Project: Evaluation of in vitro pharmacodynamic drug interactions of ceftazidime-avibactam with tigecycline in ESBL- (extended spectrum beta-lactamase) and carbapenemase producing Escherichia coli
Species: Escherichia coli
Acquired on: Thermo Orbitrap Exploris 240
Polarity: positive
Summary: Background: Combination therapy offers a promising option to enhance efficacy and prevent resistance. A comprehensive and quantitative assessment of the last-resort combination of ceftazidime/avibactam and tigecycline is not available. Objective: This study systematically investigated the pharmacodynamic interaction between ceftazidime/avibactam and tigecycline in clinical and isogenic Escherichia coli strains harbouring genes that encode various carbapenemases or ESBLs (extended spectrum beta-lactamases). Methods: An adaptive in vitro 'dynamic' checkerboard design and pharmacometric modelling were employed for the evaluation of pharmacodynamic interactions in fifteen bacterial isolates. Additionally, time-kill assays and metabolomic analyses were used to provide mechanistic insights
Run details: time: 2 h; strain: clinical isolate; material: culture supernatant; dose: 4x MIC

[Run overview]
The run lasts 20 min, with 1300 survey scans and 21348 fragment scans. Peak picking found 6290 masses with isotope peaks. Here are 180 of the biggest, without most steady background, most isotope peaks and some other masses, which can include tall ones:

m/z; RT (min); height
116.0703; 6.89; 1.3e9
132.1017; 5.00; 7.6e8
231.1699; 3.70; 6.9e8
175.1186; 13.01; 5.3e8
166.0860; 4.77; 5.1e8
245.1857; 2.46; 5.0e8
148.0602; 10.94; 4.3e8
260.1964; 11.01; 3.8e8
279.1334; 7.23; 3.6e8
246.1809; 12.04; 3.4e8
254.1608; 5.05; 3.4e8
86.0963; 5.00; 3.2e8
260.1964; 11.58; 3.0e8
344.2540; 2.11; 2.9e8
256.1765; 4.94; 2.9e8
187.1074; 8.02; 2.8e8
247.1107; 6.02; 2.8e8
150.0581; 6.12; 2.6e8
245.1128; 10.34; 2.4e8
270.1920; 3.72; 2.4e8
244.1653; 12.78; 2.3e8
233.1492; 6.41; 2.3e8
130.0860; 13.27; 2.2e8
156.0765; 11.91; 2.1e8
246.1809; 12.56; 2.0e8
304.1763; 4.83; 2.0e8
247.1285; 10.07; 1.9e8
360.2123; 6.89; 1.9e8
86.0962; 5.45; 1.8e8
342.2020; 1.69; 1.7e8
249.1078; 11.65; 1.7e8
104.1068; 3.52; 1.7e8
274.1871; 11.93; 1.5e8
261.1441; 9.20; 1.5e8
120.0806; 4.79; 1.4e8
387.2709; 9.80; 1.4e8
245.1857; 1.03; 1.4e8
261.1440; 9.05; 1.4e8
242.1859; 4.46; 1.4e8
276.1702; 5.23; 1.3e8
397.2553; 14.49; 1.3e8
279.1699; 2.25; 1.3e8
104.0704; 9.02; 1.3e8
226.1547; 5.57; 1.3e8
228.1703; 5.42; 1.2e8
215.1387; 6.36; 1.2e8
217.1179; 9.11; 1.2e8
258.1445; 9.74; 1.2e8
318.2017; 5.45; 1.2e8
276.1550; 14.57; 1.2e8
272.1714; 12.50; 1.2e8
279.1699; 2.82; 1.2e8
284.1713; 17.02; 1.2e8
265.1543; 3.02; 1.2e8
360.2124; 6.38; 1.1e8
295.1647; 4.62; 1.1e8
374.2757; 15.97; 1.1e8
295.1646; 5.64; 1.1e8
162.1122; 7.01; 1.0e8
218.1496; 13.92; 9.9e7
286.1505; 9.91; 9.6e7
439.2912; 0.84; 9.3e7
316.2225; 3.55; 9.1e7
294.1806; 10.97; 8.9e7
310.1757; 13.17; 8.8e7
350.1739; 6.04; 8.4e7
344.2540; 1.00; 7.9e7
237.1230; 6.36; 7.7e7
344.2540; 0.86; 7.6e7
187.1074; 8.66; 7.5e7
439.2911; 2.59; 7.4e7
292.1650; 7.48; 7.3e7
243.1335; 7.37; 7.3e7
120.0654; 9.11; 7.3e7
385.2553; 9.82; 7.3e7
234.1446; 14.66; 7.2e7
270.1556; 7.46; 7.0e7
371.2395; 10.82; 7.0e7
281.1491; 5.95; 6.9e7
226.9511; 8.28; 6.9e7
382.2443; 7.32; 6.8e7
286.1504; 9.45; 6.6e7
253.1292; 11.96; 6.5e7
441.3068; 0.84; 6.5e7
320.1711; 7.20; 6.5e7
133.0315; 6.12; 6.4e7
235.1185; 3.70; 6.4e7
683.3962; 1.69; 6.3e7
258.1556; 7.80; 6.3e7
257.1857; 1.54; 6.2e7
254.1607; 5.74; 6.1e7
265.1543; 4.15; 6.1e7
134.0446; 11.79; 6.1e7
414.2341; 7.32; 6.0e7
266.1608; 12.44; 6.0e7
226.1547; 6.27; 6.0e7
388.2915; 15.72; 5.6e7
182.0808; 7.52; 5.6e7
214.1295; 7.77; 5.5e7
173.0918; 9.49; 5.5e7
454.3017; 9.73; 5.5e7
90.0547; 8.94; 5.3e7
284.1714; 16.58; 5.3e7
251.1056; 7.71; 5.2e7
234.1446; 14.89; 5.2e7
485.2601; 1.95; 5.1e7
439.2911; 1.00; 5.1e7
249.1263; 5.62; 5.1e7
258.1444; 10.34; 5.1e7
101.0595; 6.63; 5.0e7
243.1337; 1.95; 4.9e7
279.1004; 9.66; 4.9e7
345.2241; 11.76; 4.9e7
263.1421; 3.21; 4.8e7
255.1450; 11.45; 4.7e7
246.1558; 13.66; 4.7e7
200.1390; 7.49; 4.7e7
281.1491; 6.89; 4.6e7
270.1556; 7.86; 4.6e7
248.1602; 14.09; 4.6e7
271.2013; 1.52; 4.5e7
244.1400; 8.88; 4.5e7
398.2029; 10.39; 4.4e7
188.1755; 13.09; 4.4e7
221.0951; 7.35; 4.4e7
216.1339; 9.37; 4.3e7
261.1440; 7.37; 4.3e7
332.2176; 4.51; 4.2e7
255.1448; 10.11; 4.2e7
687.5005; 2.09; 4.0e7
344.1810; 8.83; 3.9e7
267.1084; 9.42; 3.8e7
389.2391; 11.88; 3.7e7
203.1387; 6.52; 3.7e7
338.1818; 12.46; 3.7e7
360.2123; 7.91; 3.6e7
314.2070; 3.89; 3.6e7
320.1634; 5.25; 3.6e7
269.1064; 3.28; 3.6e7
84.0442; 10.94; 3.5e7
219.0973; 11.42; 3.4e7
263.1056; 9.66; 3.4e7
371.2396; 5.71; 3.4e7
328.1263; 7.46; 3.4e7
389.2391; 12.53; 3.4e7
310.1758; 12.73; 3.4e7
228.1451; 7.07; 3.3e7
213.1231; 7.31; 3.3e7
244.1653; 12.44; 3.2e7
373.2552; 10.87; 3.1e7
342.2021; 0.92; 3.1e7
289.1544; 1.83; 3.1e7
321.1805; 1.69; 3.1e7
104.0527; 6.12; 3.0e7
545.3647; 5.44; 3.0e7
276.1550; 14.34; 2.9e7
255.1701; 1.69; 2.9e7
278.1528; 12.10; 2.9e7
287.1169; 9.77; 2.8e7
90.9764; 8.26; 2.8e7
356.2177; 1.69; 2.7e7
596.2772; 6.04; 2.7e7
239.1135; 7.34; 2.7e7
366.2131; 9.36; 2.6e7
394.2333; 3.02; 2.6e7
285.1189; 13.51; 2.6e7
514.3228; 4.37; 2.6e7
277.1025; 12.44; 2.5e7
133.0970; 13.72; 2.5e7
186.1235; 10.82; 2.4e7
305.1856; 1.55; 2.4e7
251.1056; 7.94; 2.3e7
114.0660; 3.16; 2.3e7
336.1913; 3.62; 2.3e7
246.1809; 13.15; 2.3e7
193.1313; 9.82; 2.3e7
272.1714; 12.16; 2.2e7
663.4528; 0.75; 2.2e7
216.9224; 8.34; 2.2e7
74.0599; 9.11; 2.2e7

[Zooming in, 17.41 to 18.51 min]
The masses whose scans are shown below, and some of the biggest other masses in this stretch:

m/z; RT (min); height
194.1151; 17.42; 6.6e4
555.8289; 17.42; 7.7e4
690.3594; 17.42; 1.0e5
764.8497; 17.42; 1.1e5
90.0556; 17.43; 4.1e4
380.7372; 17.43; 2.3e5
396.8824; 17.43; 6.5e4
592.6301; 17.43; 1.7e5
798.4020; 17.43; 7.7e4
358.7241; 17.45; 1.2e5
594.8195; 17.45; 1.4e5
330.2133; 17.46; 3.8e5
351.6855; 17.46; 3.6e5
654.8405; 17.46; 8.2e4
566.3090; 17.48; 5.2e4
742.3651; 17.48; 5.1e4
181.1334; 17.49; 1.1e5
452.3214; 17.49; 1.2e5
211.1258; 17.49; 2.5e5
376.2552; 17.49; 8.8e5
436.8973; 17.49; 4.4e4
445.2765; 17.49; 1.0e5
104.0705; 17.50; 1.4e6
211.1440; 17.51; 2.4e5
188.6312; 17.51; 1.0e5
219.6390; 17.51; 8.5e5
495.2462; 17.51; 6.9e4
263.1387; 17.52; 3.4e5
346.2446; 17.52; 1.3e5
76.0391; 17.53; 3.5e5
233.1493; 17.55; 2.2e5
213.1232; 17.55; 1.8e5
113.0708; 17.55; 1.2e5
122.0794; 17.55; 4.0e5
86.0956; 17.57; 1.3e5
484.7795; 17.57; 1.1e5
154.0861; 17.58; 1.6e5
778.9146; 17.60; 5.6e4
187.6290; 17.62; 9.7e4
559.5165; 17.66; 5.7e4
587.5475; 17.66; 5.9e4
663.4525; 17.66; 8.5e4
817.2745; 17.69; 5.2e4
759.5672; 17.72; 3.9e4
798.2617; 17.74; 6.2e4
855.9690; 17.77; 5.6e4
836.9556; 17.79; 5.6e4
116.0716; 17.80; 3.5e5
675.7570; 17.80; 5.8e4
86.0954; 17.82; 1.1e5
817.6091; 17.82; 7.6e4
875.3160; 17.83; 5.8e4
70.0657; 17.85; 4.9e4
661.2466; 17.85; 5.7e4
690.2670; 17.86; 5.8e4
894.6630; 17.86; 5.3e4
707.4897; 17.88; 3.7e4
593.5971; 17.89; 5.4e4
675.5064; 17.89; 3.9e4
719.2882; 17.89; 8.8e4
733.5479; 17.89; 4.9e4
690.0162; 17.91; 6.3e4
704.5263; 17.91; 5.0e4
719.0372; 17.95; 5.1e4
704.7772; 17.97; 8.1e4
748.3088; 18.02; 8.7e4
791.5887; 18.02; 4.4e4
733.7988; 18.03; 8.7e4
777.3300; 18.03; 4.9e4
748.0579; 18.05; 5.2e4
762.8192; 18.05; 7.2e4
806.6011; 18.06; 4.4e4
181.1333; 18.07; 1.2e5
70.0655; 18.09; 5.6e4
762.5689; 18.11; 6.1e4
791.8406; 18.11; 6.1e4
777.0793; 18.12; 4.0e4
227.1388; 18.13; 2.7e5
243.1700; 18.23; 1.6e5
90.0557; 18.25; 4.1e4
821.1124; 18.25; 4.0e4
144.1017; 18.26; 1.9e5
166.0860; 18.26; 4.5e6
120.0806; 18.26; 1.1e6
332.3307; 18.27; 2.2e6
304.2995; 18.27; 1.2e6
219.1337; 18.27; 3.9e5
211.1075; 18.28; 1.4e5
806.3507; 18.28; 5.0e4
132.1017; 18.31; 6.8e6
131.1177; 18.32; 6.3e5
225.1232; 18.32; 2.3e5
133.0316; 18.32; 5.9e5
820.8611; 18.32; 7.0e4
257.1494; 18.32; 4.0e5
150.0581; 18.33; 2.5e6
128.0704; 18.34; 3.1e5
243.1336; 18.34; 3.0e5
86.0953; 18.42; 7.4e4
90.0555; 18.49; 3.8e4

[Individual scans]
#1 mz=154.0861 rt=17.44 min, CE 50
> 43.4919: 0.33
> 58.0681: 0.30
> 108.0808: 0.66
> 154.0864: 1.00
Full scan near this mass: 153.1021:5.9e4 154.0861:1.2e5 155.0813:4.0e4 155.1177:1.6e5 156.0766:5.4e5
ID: The ion is C8H12NO2+. This scan alone may not settle the call. (p = 0.97).
Fragment ions: 154.0864: precursor; 108.0808: C7H10N+ loss of CH2O2

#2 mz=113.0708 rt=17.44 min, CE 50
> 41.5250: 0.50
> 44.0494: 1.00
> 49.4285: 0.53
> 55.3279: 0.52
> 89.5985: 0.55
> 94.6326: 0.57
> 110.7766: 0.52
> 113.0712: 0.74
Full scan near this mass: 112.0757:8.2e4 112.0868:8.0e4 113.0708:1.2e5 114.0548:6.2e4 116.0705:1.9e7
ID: The ion is C5H9N2O+. This scan alone may not settle the call. Much of the strong signal is not assigned to this ion.

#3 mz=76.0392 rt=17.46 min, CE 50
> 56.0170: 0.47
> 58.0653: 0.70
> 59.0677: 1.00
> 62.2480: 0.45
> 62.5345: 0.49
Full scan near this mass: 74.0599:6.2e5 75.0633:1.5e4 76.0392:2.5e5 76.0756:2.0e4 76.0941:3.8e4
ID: Ion formula probably C2H6NO2+. Much of the strong signal is not assigned to this ion.

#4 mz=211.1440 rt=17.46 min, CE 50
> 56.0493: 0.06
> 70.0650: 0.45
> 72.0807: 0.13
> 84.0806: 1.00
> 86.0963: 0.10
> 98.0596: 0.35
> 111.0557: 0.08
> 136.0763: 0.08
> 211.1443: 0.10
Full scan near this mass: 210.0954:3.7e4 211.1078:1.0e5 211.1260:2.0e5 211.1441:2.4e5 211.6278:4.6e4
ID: Ion C11H19N2O2+, likely [M+H]+ of C11H18N2O2; structure open. (p = 0.84) The spectrum may be mixed.
Fragment ions: 211.1443: precursor; 136.0763: C8H10NO+ loss of C3H9NO; 111.0557: C5H7N2O+; 98.0596: C5H8NO+; 86.0963: C5H12N+; 84.0806: C5H10N+; 72.0807: C4H10N+; 70.0650: C4H8N+; 56.0493: C3H6N+
Chance of each structure for C11H18N2O2 [M+H]+: 0.16 Cyclo(proline-leucine), CC(C)CC1NC(=O)C2CCCN2C1=O; 0.10 CC(C)C1C(=O)N2CCCC2C(=O)N1C; 0.74 something else

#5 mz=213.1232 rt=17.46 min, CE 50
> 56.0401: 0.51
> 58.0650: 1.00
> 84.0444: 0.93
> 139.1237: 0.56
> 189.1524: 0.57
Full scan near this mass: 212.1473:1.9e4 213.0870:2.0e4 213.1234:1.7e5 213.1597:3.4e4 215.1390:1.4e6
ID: Ion formula probably C10H17N2O3+. (p = 0.52).
Fragment ions: 139.1237: C8H15N2+ loss of C2H2O3; 84.0444: C4H6NO+; 58.0650: C3H8N+

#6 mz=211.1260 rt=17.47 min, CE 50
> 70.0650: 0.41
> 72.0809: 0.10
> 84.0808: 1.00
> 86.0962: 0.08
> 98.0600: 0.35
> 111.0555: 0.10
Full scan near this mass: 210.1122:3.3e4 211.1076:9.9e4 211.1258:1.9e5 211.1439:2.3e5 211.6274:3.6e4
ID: Low-mass fragments fit 86.0962 C5H12N+, 84.0808 C5H10N+, 72.0809 C4H10N+, 70.0650 C4H8N+. Often a marker: 84.0808 (lysine or pipecolate immonium), 70.0650 (proline immonium); isomers are possible. No formula scored well. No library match. The spectrum may be mixed.

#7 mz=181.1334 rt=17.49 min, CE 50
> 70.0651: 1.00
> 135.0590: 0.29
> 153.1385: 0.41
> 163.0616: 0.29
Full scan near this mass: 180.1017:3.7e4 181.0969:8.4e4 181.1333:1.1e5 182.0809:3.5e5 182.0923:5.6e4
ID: Ion C10H17N2O+, likely [M+H]+ of C10H16N2O; structure open. (p = 0.77).
Fragment ions: 153.1385: C9H17N2+ loss of CO; 70.0651: C4H8N+
Chance of each structure for C10H16N2O [M+H]+: 0.08 2-(3,4-dihydro-2H-pyrrol-4-yl)piperidine-1-carbaldehyde, O=CN1CCCCC1C1C=NCC1; 0.07 Smipine, O=CN1CCCCC1C1=NCCC1; 0.85 something else

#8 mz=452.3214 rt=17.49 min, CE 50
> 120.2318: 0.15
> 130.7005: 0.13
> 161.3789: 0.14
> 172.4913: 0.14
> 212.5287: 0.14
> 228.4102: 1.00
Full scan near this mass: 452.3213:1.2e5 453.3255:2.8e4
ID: Ion formula probably C22H46NO8+. This scan alone may not settle the call. Much of the strong signal is not assigned to this ion.

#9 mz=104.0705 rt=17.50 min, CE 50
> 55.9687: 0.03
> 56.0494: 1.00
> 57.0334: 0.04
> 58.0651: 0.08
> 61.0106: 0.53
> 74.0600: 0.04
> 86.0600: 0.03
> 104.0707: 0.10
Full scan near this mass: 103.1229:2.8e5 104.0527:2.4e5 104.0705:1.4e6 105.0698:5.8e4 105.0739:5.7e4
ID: Ion C4H10NO2+, likely [M+H]+ of C4H9NO2; structure open. (p = 0.86).
Fragment ions: 104.0707: precursor; 58.0651: C3H8N+ loss of CH2O2; 56.0494: C3H6N+ loss of CH4O2
Chance of each structure for C4H9NO2 [M+H]+: 0.11 (3-aminooxetan-3-yl)methanol, NC1(CO)COC1; 0.89 something else

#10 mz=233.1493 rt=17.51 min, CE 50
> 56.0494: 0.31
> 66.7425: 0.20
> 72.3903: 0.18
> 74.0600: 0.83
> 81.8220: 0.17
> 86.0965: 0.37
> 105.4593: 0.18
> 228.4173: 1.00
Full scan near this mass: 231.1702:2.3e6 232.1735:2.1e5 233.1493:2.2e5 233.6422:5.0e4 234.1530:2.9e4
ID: Ion C10H21N2O4+, likely [M+H]+ of C10H20N2O4; structure open. Much of the strong signal is not assigned to this ion.

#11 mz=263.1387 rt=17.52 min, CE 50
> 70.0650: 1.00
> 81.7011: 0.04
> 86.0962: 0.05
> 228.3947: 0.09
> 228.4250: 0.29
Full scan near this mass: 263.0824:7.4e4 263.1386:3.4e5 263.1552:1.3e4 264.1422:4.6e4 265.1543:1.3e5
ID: Ion C14H19N2O3+, likely [M+H]+ of C14H18N2O3; structure open. (p = 0.90).
Fragment ions: 86.0962: C5H12N+; 70.0650: C4H8N+
Chance of each structure for C14H18N2O3 [M+H]+: 0.30 Prolylyphenylalanine, O=C(O)C(Cc1ccccc1)NC(=O)C1CCCN1; 0.70 something else

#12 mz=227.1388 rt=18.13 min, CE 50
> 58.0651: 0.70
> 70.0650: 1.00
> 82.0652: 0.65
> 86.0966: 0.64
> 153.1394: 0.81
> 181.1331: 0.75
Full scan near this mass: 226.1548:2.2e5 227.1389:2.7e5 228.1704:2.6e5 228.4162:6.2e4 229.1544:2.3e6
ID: Ion C11H19N2O3+, likely [M+H]+ of C11H18N2O3; structure open. (p = 0.96).
Fragment ions: 181.1331: C10H17N2O+ loss of CH2O2; 153.1394: C9H17N2+ loss of C2H2O3; 86.0966: C5H12N+; 82.0652: C5H8N+; 70.0650: C4H8N+; 58.0651: C3H8N+
Chance of each structure for C11H18N2O3 [M+H]+: 0.12 cyclo(L-Leu-L-4-Hyp), CC(C)CC1NC(=O)C2CC(O)CN2C1=O; 0.10 CC(C)CC1NC(=O)C2C(O)CCN2C1=O; 0.07 CCC(C)C1NC(=O)C2C(O)CCN2C1=O; 0.04 CCC(C)C1NC(=O)C2CCC(O)N2C1=O; 0.04 Staphyloamide A, CCC(C)C1NC(=O)C2(O)CCCN2C1=O; 0.63 something else

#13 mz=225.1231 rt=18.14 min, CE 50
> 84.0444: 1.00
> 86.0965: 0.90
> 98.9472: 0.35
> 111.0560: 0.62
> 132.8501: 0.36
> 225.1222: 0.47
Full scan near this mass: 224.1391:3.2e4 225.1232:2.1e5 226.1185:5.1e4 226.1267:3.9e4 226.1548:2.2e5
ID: The ion is C11H17N2O3+. (p = 0.94). Likely class: Carboxylic acids and derivatives.
Fragment ions: 225.1222: precursor; 111.0560: C5H7N2O+; 86.0965: C5H12N+; 84.0444: C4H6NO+
Chance of each structure: 0.22 Pyroglutamylleucine, CC(C)CC(NC(=O)C1CCC(=O)N1)C(=O)O as [M+H-H2O]+; 0.07 C=CCCN(C(=O)OCC)C1=CC(=O)NC1 as [M+H]+; 0.71 something else

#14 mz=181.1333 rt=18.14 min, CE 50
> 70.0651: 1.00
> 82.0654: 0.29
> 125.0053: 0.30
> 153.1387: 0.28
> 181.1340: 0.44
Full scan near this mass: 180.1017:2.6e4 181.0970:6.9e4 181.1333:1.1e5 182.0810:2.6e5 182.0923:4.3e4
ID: Ion C10H17N2O+, likely [M+H]+ of C10H16N2O; structure open. (p = 0.90).
Fragment ions: 181.1340: precursor; 153.1387: C9H17N2+ loss of CO; 82.0654: C5H8N+ loss of C5H9NO; 70.0651: C4H8N+

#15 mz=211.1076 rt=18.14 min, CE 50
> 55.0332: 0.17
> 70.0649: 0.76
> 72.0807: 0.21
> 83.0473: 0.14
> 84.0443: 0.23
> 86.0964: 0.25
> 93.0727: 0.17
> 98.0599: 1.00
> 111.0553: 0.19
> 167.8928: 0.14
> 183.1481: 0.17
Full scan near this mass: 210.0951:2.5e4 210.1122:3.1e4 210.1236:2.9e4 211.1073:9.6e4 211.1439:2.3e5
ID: The ion is C10H15N2O3+. (p = 0.99).
Fragment ions: 111.0553: C5H7N2O+; 98.0599: C5H8NO+; 86.0964: C5H12N+; 84.0443: C4H6NO+; 72.0807: C4H10N+; 70.0649: C4H8N+
Chance of each structure for C10H14N2O3 [M+H]+: 0.10 Cyclic-Pro-hyp, O=C1C2CC(O)CN2C(=O)C2CCCN12; 0.90 something else

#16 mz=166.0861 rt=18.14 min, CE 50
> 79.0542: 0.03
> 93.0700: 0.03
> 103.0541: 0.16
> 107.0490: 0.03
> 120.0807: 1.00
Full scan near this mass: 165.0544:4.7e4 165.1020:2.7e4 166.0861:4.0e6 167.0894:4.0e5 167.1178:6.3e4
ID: [M+H]+, C9H11NO2, OC(=O)C(N)Cc1ccccc1, Phenylalanine [level 2].
Fragment ions: 120.0807: C8H10N+ loss of CH2O2; 107.0490: C7H7O+ loss of C2H5NO; 103.0541: C8H7+ loss of CH5NO2; 93.0700: C7H9+ loss of C2H3NO2; 79.0542: C6H7+ loss of C3H5NO2

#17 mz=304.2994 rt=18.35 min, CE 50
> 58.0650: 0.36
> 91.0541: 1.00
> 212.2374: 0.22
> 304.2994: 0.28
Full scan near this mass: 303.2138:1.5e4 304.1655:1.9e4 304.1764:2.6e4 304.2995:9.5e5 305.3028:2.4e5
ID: Benzododecinium, CCCCCCCCCCCC[N+](C)(C)Cc1ccccc1 or a close isomer (C21H38N, [M]+). (p = 0.97). Likely class: Benzene and substituted derivatives.
Fragment ions: 304.2994: precursor; 212.2374: C14H30N+ loss of C7H8; 91.0541: C7H7+; 58.0650: C3H8N+

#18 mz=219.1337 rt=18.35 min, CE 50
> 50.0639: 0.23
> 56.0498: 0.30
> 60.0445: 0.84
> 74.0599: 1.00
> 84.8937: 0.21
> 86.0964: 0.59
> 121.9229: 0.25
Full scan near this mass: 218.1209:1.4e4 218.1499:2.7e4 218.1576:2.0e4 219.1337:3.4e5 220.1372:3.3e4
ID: Ion C9H19N2O4+, likely [M+H]+ of C9H18N2O4; structure open. (p = 0.97).
Fragment ions: 86.0964: C5H12N+; 74.0599: C3H8NO+; 60.0445: C2H6NO+; 56.0498: C3H6N+

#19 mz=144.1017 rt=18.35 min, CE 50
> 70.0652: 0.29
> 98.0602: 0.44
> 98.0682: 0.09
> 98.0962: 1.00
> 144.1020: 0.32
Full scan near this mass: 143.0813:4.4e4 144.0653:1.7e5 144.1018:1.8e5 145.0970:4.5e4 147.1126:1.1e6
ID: The ion is C7H14NO2+. (p = 1.00).
Fragment ions: 144.1020: precursor; 98.0962: C6H12N+ loss of CH2O2; 98.0602: C5H8NO+ loss of C2H6O; 70.0652: C4H8N+ loss of C3H6O2

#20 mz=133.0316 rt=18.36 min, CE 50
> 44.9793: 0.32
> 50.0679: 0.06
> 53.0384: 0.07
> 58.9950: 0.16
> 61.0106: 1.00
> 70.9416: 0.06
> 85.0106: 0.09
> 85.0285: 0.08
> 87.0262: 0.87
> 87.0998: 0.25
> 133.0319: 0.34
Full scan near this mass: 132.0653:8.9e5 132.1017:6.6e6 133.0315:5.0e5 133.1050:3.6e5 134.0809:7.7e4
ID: The ion is C5H9O2S+. (p = 1.00).
Fragment ions: 133.0319: precursor; 87.0262: C4H7S+ loss of CH2O2; 85.0285: C4H5O2+ loss of CH4S; 85.0106: C4H5S+ loss of CH4O2; 61.0106: C2H5S+ loss of C3H4O2; 58.9950: C2H3S+ loss of C3H6O2; 53.0384: C4H5+ loss of CH4O2S; 44.9793: CHS+ loss of C4H8O2

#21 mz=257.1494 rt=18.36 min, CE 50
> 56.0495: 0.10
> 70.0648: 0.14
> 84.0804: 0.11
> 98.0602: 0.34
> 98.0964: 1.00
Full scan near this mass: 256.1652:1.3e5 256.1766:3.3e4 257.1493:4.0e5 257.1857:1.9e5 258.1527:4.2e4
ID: Ion C12H21N2O4+, likely [M+H]+ of C12H20N2O4; structure open. (p = 0.75).
Fragment ions: 98.0964: C6H12N+; 98.0602: C5H8NO+; 84.0804: C5H10N+; 70.0648: C4H8N+; 56.0495: C3H6N+
Chance of each structure for C12H20N2O4 [M+H]+: 0.10 CCC(C)C(NC(=O)CN1CCCC1=O)C(=O)O; 0.06 CC(C)CC(NC(=O)C1CCCN1C=O)C(=O)O (in silico); 0.05 CCC(C)C(NC(=O)C1CCCN1C=O)C(=O)O (in silico); 0.03 CC(C)CC(NC(=O)CN1CCCC1=O)C(=O)O; 0.76 something else

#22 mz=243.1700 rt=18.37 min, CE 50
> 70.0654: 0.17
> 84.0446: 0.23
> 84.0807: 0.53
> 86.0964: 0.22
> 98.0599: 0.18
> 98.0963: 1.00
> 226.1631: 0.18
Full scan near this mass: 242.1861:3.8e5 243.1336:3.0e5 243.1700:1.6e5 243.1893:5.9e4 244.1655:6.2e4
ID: The ion is C12H23N2O3+. (p = 0.96).
Fragment ions: 98.0963: C6H12N+; 98.0599: C5H8NO+; 86.0964: C5H12N+; 84.0807: C5H10N+; 84.0446: C4H6NO+; 70.0654: C4H8N+

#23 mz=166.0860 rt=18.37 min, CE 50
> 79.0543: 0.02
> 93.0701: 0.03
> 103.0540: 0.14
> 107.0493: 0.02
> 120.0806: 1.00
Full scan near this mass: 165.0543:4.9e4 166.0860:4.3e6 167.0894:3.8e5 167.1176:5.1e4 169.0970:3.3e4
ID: Putatively Phenylalanine (C9H11NO2, [M+H]+): NC(Cc1ccccc1)C(=O)O.
Fragment ions: 120.0806: C8H10N+ loss of CH2O2; 107.0493: C7H7O+ loss of C2H5NO; 103.0540: C8H7+ loss of CH5NO2; 93.0701: C7H9+ loss of C2H3NO2; 79.0543: C6H7+ loss of C3H5NO2

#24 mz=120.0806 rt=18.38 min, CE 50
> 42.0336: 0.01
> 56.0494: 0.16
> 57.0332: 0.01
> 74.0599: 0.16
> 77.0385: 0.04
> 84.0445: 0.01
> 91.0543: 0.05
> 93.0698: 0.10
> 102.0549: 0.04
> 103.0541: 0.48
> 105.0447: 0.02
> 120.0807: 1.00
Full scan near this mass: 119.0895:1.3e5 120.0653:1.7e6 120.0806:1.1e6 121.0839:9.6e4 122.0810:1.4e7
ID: The ion is C8H10N+. May be an in-source fragment. (p = 1.00).
Fragment ions: 120.0807: precursor; 103.0541: C8H7+ loss of NH3; 93.0698: C7H9+ loss of HCN; 91.0543: C7H7+ loss of CH3N; 77.0385: C6H5+ loss of C2H5N; 56.0494: C3H6N+ loss of C5H4

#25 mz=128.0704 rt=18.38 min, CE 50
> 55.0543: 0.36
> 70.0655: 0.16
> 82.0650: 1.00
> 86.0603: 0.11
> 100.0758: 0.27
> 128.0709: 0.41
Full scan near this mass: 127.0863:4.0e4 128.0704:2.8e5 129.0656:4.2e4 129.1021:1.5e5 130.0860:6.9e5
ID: The ion is C6H10NO2+. (p = 1.00).
Fragment ions: 128.0709: precursor; 100.0758: C5H10NO+ loss of CO; 86.0603: C4H8NO+ loss of C2H2O; 82.0650: C5H8N+ loss of CH2O2; 70.0655: C4H8N+ loss of C2H2O2; 55.0543: C4H7+ loss of C2H3NO2

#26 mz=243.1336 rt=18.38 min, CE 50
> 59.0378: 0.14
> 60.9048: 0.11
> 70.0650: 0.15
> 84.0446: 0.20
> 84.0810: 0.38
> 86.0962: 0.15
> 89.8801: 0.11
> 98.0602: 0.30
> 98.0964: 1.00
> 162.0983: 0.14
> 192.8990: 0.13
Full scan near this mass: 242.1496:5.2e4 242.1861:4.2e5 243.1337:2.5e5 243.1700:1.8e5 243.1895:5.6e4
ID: The ion is C11H19N2O4+. (p = 0.99).
Fragment ions: 98.0964: C6H12N+; 98.0602: C5H8NO+; 86.0962: C5H12N+; 84.0810: C5H10N+; 84.0446: C4H6NO+; 70.0650: C4H8N+

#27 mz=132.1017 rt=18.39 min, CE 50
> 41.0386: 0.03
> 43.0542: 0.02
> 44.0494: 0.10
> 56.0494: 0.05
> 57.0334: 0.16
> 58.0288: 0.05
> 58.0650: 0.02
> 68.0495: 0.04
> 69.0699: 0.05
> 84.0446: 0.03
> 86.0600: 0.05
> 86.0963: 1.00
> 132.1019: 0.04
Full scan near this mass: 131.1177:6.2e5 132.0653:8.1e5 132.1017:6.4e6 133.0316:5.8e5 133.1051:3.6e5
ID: Tentative: Leucine (C6H13NO2, [M+H]+), CC(C)CC(N)C(=O)O, or a close isomer. Ambiguous: Norleucine (CCCCC(N)C(=O)O) fits too.
Fragment ions: 132.1019: precursor; 86.0963: C5H12N+ loss of CH2O2; 69.0699: C5H9+ loss of CH5NO2; 44.0494: C2H6N+ loss of C4H8O2; 43.0542: C3H7+ loss of C3H7NO2; 41.0386: C3H5+ loss of C3H9NO2

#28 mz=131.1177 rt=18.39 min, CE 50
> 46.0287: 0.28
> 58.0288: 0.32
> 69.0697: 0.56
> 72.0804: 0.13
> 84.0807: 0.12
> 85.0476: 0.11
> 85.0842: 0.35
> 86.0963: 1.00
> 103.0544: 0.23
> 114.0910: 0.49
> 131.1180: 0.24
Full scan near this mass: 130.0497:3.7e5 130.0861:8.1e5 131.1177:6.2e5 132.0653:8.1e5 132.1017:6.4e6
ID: Level 3: related to the [M+H]+ ion of C3 1 N-Acyl Cadaverine, C=CC(=O)NCCCCCN, with -C2H2 (-26.0157 Da). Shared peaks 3, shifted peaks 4. That gives C6H14N2O ([M+H]+). Treat the relationship as a lead only.
Fragment ions: 131.1180: precursor; 114.0910: C6H12NO+ loss of NH3; 86.0963: C5H12N+ loss of CH3NO; 84.0807: C5H10N+ loss of CH5NO; 72.0804: C4H10N+ loss of C2H5NO; 69.0697: C5H9+ loss of CH6N2O; 58.0288: C2H4NO+ loss of C4H11N; 46.0287: CH4NO+ loss of C5H11N

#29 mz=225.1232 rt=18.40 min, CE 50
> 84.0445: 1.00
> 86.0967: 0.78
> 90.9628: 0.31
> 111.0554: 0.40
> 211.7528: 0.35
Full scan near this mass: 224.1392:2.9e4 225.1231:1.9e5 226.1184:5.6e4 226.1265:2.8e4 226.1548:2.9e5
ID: The ion is C11H17N2O3+. (p = 0.92).
Fragment ions: 111.0554: C5H7N2O+; 86.0967: C5H12N+; 84.0445: C4H6NO+
Chance of each structure for C11H18N2O4 [M+H-H2O]+: 0.15 Pyroglutamylleucine, CC(C)CC(NC(=O)C1CCC(=O)N1)C(=O)O; 0.85 something else

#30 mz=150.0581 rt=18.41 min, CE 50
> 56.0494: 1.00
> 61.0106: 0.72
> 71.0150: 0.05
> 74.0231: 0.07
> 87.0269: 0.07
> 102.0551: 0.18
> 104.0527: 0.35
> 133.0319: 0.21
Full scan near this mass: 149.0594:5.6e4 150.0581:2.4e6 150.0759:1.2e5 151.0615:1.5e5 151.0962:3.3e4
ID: [M+H]+ of Methionine (C5H11NO2S); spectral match. CSCCC(N)C(=O)O.
Fragment ions: 133.0319: C5H9O2S+ loss of NH3; 104.0527: C4H10NS+ loss of CH2O2; 102.0551: C4H8NO2+ loss of CH4S; 87.0269: C4H7S+ loss of CH5NO2; 74.0231: C2H4NO2+ loss of C3H8S; 61.0106: C2H5S+ loss of C3H7NO2; 56.0494: C3H6N+ loss of C2H6O2S

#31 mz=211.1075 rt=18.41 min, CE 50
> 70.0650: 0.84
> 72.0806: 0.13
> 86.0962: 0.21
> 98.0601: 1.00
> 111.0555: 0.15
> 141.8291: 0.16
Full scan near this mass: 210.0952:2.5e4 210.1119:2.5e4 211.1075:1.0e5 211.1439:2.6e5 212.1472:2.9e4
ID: The ion is C10H15N2O3+. (p = 0.99).
Fragment ions: 111.0555: C5H7N2O+; 98.0601: C5H8NO+; 86.0962: C5H12N+; 72.0806: C4H10N+; 70.0650: C4H8N+
Chance of each structure for C10H14N2O3 [M+H]+: 0.11 Cyclic-Pro-hyp, O=C1C2CC(O)CN2C(=O)C2CCCN12; 0.89 something else

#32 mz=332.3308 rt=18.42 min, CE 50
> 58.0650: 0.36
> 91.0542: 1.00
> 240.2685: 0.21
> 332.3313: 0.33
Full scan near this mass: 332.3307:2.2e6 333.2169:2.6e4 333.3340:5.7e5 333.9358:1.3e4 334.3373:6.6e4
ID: Benzyl-dimethyl-tetradecylammonium, CCCCCCCCCCCCCC[N+](C)(C)Cc1ccccc1 or a close isomer (C23H42N, [M]+). (p = 0.96).
Fragment ions: 332.3313: precursor; 240.2685: C16H34N+ loss of C7H8; 91.0542: C7H7+; 58.0650: C3H8N+

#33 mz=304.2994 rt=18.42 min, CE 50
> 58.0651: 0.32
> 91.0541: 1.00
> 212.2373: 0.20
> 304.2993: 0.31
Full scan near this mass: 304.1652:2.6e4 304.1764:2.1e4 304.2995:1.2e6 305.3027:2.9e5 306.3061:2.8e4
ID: The ion is C21H38N+. (p = 1.00). Likely class: Benzene and substituted derivatives.
Fragment ions: 304.2993: precursor; 212.2373: C14H30N+ loss of C7H8; 91.0541: C7H7+; 58.0651: C3H8N+

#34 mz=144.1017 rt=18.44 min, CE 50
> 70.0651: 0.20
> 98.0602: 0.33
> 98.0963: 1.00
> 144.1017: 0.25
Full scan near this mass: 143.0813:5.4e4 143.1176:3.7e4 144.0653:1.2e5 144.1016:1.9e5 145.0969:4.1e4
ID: The ion is C7H14NO2+. (p = 1.00).
Fragment ions: 144.1017: precursor; 98.0963: C6H12N+ loss of CH2O2; 98.0602: C5H8NO+ loss of C2H6O; 70.0651: C4H8N+ loss of C3H6O2

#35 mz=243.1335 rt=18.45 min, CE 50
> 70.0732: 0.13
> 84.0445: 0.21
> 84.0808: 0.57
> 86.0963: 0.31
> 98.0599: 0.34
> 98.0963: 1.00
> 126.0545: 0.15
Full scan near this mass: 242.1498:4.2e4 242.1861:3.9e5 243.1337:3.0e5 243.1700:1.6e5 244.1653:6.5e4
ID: The ion is C11H19N2O4+. (p = 0.99).
Fragment ions: 126.0545: C6H8NO2+; 98.0963: C6H12N+; 98.0599: C5H8NO+; 86.0963: C5H12N+; 84.0808: C5H10N+; 84.0445: C4H6NO+

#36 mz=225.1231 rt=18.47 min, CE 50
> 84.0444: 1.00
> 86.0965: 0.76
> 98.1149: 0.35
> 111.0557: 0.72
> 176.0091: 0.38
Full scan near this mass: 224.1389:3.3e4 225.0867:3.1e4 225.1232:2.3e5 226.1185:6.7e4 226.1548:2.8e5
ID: The ion is C11H17N2O3+. (p = 0.93).
Fragment ions: 111.0557: C5H7N2O+; 86.0965: C5H12N+; 84.0444: C4H6NO+
Chance of each structure: 0.15 Pyroglutamylleucine, CC(C)CC(NC(=O)C1CCC(=O)N1)C(=O)O as [M+H-H2O]+; 0.03 Cc1cc(OC2CC(O)C(CO)C2)ncn1 as [M+H]+; 0.82 something else

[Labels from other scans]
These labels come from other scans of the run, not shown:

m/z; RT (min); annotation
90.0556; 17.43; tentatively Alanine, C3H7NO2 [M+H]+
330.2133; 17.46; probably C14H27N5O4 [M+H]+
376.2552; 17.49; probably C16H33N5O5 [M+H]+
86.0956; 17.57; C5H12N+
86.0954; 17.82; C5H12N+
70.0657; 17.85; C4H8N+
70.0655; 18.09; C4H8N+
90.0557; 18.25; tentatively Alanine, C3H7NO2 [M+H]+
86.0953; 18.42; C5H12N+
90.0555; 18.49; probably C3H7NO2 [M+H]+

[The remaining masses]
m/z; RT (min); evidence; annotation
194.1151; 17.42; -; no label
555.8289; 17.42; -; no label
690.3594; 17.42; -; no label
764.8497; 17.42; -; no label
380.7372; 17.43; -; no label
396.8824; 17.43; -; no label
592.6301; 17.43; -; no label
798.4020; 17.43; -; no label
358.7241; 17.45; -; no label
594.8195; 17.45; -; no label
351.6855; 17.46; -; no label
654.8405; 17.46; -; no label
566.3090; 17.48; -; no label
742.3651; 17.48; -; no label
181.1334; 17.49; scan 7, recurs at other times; probably C10H16N2O [M+H]+ (perhaps background, or a peak's tail)
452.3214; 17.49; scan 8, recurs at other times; tentatively C22H46NO8+ (the spectrum may be mixed) (perhaps background, or a peak's tail)
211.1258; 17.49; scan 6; no label
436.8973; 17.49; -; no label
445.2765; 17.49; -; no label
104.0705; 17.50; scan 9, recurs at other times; probably C4H9NO2 [M+H]+ (perhaps background, or a peak's tail)
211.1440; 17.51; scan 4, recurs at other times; probably C11H18N2O2 [M+H]+ (the spectrum may be mixed) (perhaps background, or a peak's tail)
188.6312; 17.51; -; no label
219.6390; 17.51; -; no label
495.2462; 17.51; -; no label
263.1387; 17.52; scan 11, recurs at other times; probably C14H18N2O3 [M+H]+ (perhaps background, or a peak's tail)
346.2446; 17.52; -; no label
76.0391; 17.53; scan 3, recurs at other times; tentatively C2H6NO2+ (the spectrum may be mixed) (perhaps background, or a peak's tail)
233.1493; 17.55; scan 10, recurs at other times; probably C10H20N2O4 [M+H]+ (the spectrum may be mixed) (perhaps background, or a peak's tail)
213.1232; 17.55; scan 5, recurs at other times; tentatively C10H17N2O3+ (perhaps background, or a peak's tail)
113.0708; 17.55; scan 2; probably C5H9N2O+ (the spectrum may be mixed)
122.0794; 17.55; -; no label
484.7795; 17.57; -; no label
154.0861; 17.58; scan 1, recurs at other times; probably C8H12NO2+ (perhaps background, or a peak's tail)
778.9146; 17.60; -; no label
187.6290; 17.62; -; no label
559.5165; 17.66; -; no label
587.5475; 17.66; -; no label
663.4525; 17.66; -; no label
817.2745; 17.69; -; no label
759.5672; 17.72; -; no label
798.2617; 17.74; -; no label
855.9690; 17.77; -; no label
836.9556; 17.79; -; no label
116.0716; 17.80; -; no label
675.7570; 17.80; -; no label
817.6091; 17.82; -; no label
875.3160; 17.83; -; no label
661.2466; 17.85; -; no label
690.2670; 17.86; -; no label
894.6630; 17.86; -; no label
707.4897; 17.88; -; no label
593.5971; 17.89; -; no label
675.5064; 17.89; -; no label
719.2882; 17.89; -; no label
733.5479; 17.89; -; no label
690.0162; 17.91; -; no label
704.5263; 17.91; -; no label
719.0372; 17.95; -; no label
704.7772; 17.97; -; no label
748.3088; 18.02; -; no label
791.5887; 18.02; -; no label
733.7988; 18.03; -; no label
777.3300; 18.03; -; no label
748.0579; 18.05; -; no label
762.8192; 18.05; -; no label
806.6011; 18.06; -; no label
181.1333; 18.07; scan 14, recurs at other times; probably C10H16N2O [M+H]+ (perhaps background, or a peak's tail)
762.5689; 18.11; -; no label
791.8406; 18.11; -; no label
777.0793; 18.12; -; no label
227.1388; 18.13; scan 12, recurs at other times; probably C11H18N2O3 [M+H]+ (perhaps background, or a peak's tail)
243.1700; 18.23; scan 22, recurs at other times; C12H23N2O3+ (perhaps background, or a peak's tail)
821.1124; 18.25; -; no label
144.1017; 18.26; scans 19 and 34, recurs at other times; C7H14NO2+ (perhaps background, or a peak's tail)
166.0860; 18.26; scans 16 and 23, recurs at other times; putatively Phenylalanine, C9H11NO2 [M+H]+ (perhaps background, or a peak's tail)
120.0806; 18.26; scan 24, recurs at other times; C8H10N+ (perhaps background, or a peak's tail)
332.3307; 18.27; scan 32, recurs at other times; Benzyl-dimethyl-tetradecylammonium or an isomer, C23H42N [M]+, usually a lab contaminant (perhaps background, or a peak's tail)
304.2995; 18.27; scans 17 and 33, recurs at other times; Benzododecinium or an isomer, C21H38N [M]+, usually a lab contaminant (perhaps background, or a peak's tail)
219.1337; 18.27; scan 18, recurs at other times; probably C9H18N2O4 [M+H]+ (perhaps background, or a peak's tail)
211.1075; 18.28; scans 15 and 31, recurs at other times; C10H15N2O3+ (perhaps background, or a peak's tail)
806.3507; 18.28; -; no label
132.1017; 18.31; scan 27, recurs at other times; tentatively Leucine or an isomer, C6H13NO2 [M+H]+ (perhaps background, or a peak's tail)
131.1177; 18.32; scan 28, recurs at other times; probably C6H14N2O [M+H]+ (perhaps background, or a peak's tail)
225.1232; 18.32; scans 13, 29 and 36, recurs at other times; C11H17N2O3+ (perhaps background, or a peak's tail)
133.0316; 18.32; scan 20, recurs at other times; C5H9O2S+ (perhaps background, or a peak's tail)
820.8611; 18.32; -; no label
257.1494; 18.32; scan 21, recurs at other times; probably C12H20N2O4 [M+H]+ (perhaps background, or a peak's tail)
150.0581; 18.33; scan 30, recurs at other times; putatively Methionine, C5H11NO2S [M+H]+ (perhaps background, or a peak's tail)
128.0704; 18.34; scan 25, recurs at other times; C6H10NO2+ (perhaps background, or a peak's tail)
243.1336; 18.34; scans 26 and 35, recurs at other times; C11H19N2O4+ (perhaps background, or a peak's tail)